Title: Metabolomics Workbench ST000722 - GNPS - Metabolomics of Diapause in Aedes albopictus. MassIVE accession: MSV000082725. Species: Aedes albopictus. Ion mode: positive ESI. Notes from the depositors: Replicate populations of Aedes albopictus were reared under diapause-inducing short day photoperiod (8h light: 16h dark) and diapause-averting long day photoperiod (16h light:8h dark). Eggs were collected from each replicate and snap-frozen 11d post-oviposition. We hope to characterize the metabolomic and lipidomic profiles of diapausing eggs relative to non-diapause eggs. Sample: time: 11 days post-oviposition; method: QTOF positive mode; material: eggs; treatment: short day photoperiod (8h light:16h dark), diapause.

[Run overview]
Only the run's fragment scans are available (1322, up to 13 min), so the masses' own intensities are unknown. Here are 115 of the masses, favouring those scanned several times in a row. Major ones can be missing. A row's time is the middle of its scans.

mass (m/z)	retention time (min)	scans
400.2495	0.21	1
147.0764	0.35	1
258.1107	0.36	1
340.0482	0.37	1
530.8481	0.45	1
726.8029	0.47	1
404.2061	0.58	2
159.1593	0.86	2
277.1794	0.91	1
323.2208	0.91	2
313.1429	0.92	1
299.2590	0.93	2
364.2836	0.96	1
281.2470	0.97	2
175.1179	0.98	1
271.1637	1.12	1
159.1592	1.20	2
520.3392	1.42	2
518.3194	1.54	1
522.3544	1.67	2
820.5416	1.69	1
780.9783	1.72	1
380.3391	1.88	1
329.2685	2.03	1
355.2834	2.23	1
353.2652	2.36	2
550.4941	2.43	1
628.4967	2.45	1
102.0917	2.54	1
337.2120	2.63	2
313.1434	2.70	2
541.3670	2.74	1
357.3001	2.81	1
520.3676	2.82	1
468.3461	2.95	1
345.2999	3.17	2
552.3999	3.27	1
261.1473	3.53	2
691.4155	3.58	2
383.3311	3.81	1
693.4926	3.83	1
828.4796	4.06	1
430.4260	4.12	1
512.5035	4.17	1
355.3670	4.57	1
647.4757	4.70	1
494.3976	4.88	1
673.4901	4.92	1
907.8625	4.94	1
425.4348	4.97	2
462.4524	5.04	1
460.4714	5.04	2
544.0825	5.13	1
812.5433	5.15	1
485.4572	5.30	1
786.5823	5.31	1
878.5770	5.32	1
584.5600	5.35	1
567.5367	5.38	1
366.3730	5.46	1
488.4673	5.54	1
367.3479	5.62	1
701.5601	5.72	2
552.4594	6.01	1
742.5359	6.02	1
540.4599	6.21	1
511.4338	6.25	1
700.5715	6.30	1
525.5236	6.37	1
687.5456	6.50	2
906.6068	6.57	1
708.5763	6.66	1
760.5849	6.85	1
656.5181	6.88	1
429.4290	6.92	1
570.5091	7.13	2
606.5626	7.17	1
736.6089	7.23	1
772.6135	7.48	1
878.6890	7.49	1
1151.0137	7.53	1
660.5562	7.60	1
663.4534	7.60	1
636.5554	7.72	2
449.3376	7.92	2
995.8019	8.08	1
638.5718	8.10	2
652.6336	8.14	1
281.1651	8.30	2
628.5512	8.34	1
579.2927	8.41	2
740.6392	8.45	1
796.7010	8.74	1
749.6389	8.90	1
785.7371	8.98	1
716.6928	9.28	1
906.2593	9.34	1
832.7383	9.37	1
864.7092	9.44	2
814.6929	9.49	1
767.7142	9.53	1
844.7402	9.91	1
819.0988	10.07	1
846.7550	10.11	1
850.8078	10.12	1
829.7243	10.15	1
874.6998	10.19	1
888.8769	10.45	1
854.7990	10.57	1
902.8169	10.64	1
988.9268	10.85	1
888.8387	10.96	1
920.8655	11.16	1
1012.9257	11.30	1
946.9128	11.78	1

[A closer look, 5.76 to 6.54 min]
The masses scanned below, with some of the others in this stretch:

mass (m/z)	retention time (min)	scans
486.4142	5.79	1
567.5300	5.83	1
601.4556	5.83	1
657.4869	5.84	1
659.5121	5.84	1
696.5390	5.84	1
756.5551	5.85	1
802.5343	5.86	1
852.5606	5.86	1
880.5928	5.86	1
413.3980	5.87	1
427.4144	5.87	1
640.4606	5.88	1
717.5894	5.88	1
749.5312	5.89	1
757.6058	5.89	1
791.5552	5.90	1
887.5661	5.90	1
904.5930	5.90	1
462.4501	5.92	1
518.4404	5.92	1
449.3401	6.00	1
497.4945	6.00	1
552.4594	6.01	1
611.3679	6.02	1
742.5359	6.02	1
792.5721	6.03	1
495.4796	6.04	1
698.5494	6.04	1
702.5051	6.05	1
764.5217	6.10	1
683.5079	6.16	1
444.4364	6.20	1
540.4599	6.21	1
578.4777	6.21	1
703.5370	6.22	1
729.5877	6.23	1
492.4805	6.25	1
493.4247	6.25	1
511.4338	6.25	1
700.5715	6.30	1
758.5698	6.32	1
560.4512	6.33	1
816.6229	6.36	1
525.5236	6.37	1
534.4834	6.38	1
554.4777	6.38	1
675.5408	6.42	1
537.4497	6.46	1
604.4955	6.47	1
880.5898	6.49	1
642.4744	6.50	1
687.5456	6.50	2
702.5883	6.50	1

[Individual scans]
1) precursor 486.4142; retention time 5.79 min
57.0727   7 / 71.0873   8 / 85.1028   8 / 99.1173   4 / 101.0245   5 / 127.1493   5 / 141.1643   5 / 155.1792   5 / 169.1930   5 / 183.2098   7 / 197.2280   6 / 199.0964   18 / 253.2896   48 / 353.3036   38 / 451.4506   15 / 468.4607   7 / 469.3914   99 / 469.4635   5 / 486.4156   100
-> Small ions: 155.1792 C11H23+, 141.1643 C10H21+.

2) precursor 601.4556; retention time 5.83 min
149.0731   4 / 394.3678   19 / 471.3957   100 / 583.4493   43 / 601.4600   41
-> Ion C33H65N2O5S+, likely [M+H]+ of C33H64N2O5S; structure open. Likely class: Fatty Acyls.
Possible structures for C33H64N2O5S [M+H]+ (probability): 0.19 CCCCCCCCCCCCCCCCCCCCCC(=O)SCCNC(=O)CCNC(=O)C(O)C(C)(C)CO (in silico); 0.81 not listed
Peaks: 601.4600 = precursor; 583.4493 = C33H63N2O4S+; 394.3678 = C25H48NO2+; 149.0731 = C5H13N2OS+

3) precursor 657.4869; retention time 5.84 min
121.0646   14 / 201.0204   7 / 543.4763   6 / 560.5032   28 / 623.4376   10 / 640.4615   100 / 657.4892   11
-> Best ion formula, uncertain: C36H69N2O6S+. This ion alone may not settle the call.
Peaks: 657.4892 = precursor; 640.4615 = C36H66NO6S+; 560.5032 = C36H66NO3+; 543.4763 = C33H67O3S+; 121.0646 = C8H9O+

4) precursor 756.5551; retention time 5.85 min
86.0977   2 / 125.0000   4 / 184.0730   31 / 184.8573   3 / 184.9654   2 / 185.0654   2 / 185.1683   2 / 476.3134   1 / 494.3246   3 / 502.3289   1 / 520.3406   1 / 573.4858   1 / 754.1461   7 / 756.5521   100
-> phosphatidylcholine; PC 34:3; C42H78NO8P; [M+H]+. Sum composition; the individual chains are not resolved.
Peaks: 756.5521 = precursor; 494.3246 = C24H49NO7P+; 184.0730 = C5H15NO4P+; 125.0000 = C2H6O4P+

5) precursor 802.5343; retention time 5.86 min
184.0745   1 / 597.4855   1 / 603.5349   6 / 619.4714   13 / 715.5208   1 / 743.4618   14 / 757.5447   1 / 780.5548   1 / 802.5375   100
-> Probably PC 36:5, C44H78NO8P, as [M+Na]+.
Peaks: 802.5375 = precursor; 743.4618 = C41H69NaO8P+

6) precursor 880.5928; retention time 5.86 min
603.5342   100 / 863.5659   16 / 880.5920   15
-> Ion C45H87NO13P+, likely [M+NH4]+ of C45H83O13P; structure open. Likely class: Glycerophospholipids.
Peaks: 880.5920 = precursor; 863.5659 = C45H84O13P+; 603.5342 = C39H71O4+

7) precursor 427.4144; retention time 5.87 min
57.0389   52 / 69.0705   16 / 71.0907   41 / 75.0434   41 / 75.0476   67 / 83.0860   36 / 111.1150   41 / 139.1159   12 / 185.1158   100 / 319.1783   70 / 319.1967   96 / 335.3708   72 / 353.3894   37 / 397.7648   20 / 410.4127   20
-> Small ions: 83.0860 C6H11+, 75.0434 C3H7O2+, 69.0705 C5H9+.

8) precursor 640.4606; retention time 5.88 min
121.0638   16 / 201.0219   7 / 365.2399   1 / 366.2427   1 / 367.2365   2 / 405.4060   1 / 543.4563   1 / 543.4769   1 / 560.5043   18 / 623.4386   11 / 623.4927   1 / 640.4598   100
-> Ion C36H66NO6S+, likely [M+H]+ of C36H65NO6S; structure open.
Possible structures for C36H65NO6S [M+H]+ (probability): 0.20 O=C(CCCCCCCCCCCCCCCCCCCCCCCCCCCO)NCCc1ccc(OS(=O)(=O)O)cc1 (in silico); 0.80 not listed
Peaks: 640.4598 = precursor; 560.5043 = C36H66NO3+; 543.4769 = C36H63O3+; 405.4060 = C28H53O+; 201.0219 = C8H9O4S+; 121.0638 = C8H9O+

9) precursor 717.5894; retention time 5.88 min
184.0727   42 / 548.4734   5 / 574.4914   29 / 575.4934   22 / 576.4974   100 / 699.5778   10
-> Lipid SM 35:1;O2 (C40H81N2O6P, [M+H]+); chains and positions are not fixed.
Peaks: 699.5778 = C40H80N2O5P+; 184.0727 = C5H15NO4P+

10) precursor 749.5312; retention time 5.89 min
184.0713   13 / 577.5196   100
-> Ion C40H78O10P+, likely [M+H]+ of C40H77O10P; structure open. Likely class: Glycerophospholipids.
Peaks: 577.5196 = C37H69O4+

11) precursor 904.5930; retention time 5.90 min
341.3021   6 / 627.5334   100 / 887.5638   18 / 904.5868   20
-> Ion C47H87NO13P+, likely [M+NH4]+ of C47H83O13P; structure open. Likely class: Glycerophospholipids.
Peaks: 904.5868 = precursor; 887.5638 = C47H84O13P+; 627.5334 = C41H71O4+

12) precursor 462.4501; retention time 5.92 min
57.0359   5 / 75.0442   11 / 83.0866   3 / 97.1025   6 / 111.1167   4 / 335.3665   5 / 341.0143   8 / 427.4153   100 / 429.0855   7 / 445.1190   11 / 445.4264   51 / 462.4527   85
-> Ion C27H60NO4+, likely [M+NH4]+ of C27H56O4; structure open.
Possible structures for C27H56O4 [M+NH4]+ (probability): 0.18 CCCCCCCCCCCCCCCCCCCCCCC(O)COCC(O)CO (in silico); 0.82 not listed
Peaks: 462.4527 = precursor; 445.4264 = C27H57O4+; 427.4153 = C27H55O3+; 335.3665 = C24H47+; 111.1167 = C8H15+; 75.0442 = C3H7O2+

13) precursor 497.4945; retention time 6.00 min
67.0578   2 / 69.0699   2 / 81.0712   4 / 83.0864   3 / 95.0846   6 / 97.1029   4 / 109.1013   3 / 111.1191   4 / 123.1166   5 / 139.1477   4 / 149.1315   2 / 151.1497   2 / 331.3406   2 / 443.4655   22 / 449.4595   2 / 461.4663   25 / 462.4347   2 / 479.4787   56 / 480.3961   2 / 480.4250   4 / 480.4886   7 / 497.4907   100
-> Small ions: 139.1477 C10H19+, 123.1166 C9H15+, 95.0846 C7H11+, 83.0864 C6H11+.

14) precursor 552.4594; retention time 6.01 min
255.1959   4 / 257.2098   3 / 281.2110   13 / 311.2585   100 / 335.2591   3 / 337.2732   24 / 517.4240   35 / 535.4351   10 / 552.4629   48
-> DG 14:2_16:1, C33H58O5, [M+NH4]+; diacylglycerol by its class-specific fragments.
Peaks: 552.4629 = precursor; 535.4351 = C33H59O5+; 517.4240 = C33H57O4+; 337.2732 = C21H37O3+; 311.2585 = C19H35O3+; 281.2110 = C17H29O3+

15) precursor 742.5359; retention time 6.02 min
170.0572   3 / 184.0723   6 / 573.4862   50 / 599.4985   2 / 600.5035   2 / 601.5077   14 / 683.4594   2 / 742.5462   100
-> Ion C41H77NO8P+, likely [M+H]+ of C41H76NO8P; structure open. Likely class: Glycerophospholipids.
Peaks: 573.4862 = C37H65O4+; 184.0723 = C5H15NO4P+; 170.0572 = C4H13NO4P+

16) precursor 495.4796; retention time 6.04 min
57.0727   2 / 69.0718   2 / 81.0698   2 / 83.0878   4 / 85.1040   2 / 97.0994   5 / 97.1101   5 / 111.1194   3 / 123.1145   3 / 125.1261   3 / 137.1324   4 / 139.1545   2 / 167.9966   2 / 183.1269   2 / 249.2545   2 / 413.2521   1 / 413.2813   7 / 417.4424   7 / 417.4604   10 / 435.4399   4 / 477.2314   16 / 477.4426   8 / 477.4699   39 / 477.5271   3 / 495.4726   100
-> Precursor loses H2O to 477.4699. Small ions: 137.1324 C10H17+, 81.0698 C6H9+.

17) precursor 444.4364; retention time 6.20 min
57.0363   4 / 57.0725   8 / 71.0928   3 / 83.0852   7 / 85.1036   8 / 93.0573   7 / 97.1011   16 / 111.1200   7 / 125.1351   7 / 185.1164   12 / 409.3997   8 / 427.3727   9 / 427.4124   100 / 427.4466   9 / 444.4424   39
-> Small ions: 97.1011 C7H13+, 83.0852 C6H11+.

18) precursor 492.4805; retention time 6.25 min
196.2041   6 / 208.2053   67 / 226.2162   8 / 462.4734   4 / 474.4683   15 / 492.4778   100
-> Probably Cer 32:1;O2, C32H63NO3, as [M+H-H2O]+.
Peaks: 492.4778 = precursor; 474.4683 = C32H60NO+; 226.2162 = C14H28NO+; 208.2053 = C14H26N+

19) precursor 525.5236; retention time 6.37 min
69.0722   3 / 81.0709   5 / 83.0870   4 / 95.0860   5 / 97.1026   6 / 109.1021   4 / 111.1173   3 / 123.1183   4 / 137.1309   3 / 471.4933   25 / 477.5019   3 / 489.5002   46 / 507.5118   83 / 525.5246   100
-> Ion C34H69O3+, likely [M+H]+ of C34H68O3; structure open.
Peaks: 525.5246 = precursor; 507.5118 = C34H67O2+; 489.5002 = C34H65O+; 471.4933 = C34H63+; 111.1173 = C8H15+; 95.0860 = C7H11+

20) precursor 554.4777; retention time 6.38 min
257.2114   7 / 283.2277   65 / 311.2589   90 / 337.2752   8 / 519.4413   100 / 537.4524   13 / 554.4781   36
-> diacylglycerol; DG 14:1_16:1; C33H60O5; [M+NH4]+. Chain lengths come from the fragments; sn-positions and double-bond positions are open.
Peaks: 554.4781 = precursor; 537.4524 = C33H61O5+; 519.4413 = C33H59O4+; 337.2752 = C21H37O3+; 311.2589 = C19H35O3+; 283.2277 = C17H31O3+; 257.2114 = C15H29O3+

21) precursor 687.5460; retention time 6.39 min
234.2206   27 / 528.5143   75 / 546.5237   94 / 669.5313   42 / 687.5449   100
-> Probably PE-Cer 36:2;O2, C38H75N2O6P, as [M+H]+.
Peaks: 687.5449 = precursor; 669.5313 = C38H74N2O5P+; 546.5237 = C36H68NO2+; 528.5143 = C36H66NO+; 234.2206 = C16H28N+

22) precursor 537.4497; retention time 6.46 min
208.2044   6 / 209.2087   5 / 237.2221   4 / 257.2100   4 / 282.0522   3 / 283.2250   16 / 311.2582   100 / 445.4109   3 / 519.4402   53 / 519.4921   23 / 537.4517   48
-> Comes out with scan 20, and together they fit one molecule, C33H60O5, as [M+NH4]+ there and [M+H]+ here. The ion is then C33H61O5+.
Peaks: 537.4517 = precursor; 519.4402 = C33H59O4+; 311.2582 = C19H35O3+; 283.2250 = C17H31O3+; 257.2100 = C15H29O3+

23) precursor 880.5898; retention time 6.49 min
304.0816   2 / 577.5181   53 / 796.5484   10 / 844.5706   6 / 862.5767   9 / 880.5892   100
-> Tentatively CCCCCCCCC=CCCCCCCCC(=O)OC(COC(=O)CCCCCCCCCCCCCCC)COP(=O)(O)OCCNCC1(O)OCC(O)C(O)C1O or a related isomer (C45H86NO13P, [M+H]+). Likely class: Glycerophospholipids.
Possible structures for C45H86NO13P [M+H]+ (probability): 0.41 CCCCCCCCC=CCCCCCCCC(=O)OC(COC(=O)CCCCCCCCCCCCCCC)COP(=O)(O)OCCNCC1(O)OCC(O)C(O)C1O; 0.59 not listed
Peaks: 880.5892 = precursor; 862.5767 = C45H85NO12P+; 844.5706 = C45H83NO11P+; 796.5484 = C44H79NO9P+; 577.5181 = C37H69O4+

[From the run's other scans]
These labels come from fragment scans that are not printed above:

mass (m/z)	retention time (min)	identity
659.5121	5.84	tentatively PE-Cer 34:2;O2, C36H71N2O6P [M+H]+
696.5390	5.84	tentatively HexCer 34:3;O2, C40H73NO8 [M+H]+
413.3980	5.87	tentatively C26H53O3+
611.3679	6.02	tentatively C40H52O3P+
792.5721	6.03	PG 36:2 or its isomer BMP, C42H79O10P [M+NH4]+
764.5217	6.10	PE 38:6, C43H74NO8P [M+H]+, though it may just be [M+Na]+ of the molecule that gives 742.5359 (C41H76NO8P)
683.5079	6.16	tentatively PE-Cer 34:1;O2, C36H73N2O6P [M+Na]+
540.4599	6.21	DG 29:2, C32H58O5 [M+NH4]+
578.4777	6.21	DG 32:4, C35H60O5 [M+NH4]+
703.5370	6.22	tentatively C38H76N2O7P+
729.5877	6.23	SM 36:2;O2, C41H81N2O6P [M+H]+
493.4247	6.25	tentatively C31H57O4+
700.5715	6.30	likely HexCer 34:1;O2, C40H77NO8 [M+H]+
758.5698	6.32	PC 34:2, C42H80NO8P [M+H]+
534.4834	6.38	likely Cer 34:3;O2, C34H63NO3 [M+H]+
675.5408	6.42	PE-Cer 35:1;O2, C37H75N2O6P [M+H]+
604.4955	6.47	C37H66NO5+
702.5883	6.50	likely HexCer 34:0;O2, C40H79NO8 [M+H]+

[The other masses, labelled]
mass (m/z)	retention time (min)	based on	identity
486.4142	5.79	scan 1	unknown
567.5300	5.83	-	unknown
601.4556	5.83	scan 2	probably C33H64N2O5S [M+H]+
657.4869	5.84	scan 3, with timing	probably [M+NH4]+ of the molecule that gives 640.4606 (C36H65NO6S)
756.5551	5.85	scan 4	PC 34:3, C42H78NO8P [M+H]+
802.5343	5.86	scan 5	likely PC 36:5, C44H78NO8P [M+Na]+
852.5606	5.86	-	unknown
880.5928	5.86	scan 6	probably C45H83O13P [M+NH4]+
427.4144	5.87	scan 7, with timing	probably [M+H-H2O]+ of the molecule that gives 462.4501 (C27H56O4)
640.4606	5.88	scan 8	probably C36H65NO6S [M+H]+
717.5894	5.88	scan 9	SM 35:1;O2, C40H81N2O6P [M+H]+
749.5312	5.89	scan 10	probably C40H77O10P [M+H]+
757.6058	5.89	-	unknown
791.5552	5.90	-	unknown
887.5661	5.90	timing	probably [M+H]+ of the molecule that gives 904.5930 (C47H83O13P)
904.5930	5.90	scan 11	probably C47H83O13P [M+NH4]+
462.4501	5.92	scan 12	probably C27H56O4 [M+NH4]+
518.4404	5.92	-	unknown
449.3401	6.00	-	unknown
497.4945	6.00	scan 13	unknown
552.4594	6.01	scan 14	DG 14:2_16:1, C33H58O5 [M+NH4]+
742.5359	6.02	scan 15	probably C41H76NO8P [M+H]+
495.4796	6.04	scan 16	unknown
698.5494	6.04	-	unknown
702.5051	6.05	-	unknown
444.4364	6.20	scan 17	unknown
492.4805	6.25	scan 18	likely Cer 32:1;O2, C32H63NO3 [M+H-H2O]+
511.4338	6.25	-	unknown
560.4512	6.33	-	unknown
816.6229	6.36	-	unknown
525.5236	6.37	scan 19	probably C34H68O3 [M+H]+
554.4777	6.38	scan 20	DG 14:1_16:1, C33H60O5 [M+NH4]+
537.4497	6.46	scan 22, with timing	probably [M+H]+ of the molecule that gives 554.4777 (DG 14:1_16:1)
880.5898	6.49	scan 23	tentatively CCCCCCCCC=CCCCCCCCC(=O)OC(COC(=O)CCCCCCCCCCCCCCC)COP(=O)(O)OCCNCC1(O)OCC(O)C(O)C1O or an isomer, C45H86NO13P [M+H]+
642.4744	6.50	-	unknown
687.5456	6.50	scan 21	likely PE-Cer 36:2;O2, C38H75N2O6P [M+H]+

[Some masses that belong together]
- At 5.88 min, 2 masses probably come from one molecule, C36H65NO6S: 640.4606 [M+H]+ and 657.4869 [M+NH4]+.
- At 5.90 min, 2 masses probably come from one molecule, C47H83O13P: 904.5930 [M+NH4]+ and 887.5661 [M+H]+.
- At 5.92 min, 2 masses probably come from one molecule, C27H56O4: 462.4501 [M+NH4]+ and 427.4144 [M+H-H2O]+.
- At 6.38 min, 2 masses probably come from one molecule, DG 14:1_16:1 (C33H60O5): 554.4777 [M+NH4]+ and 537.4497 [M+H]+.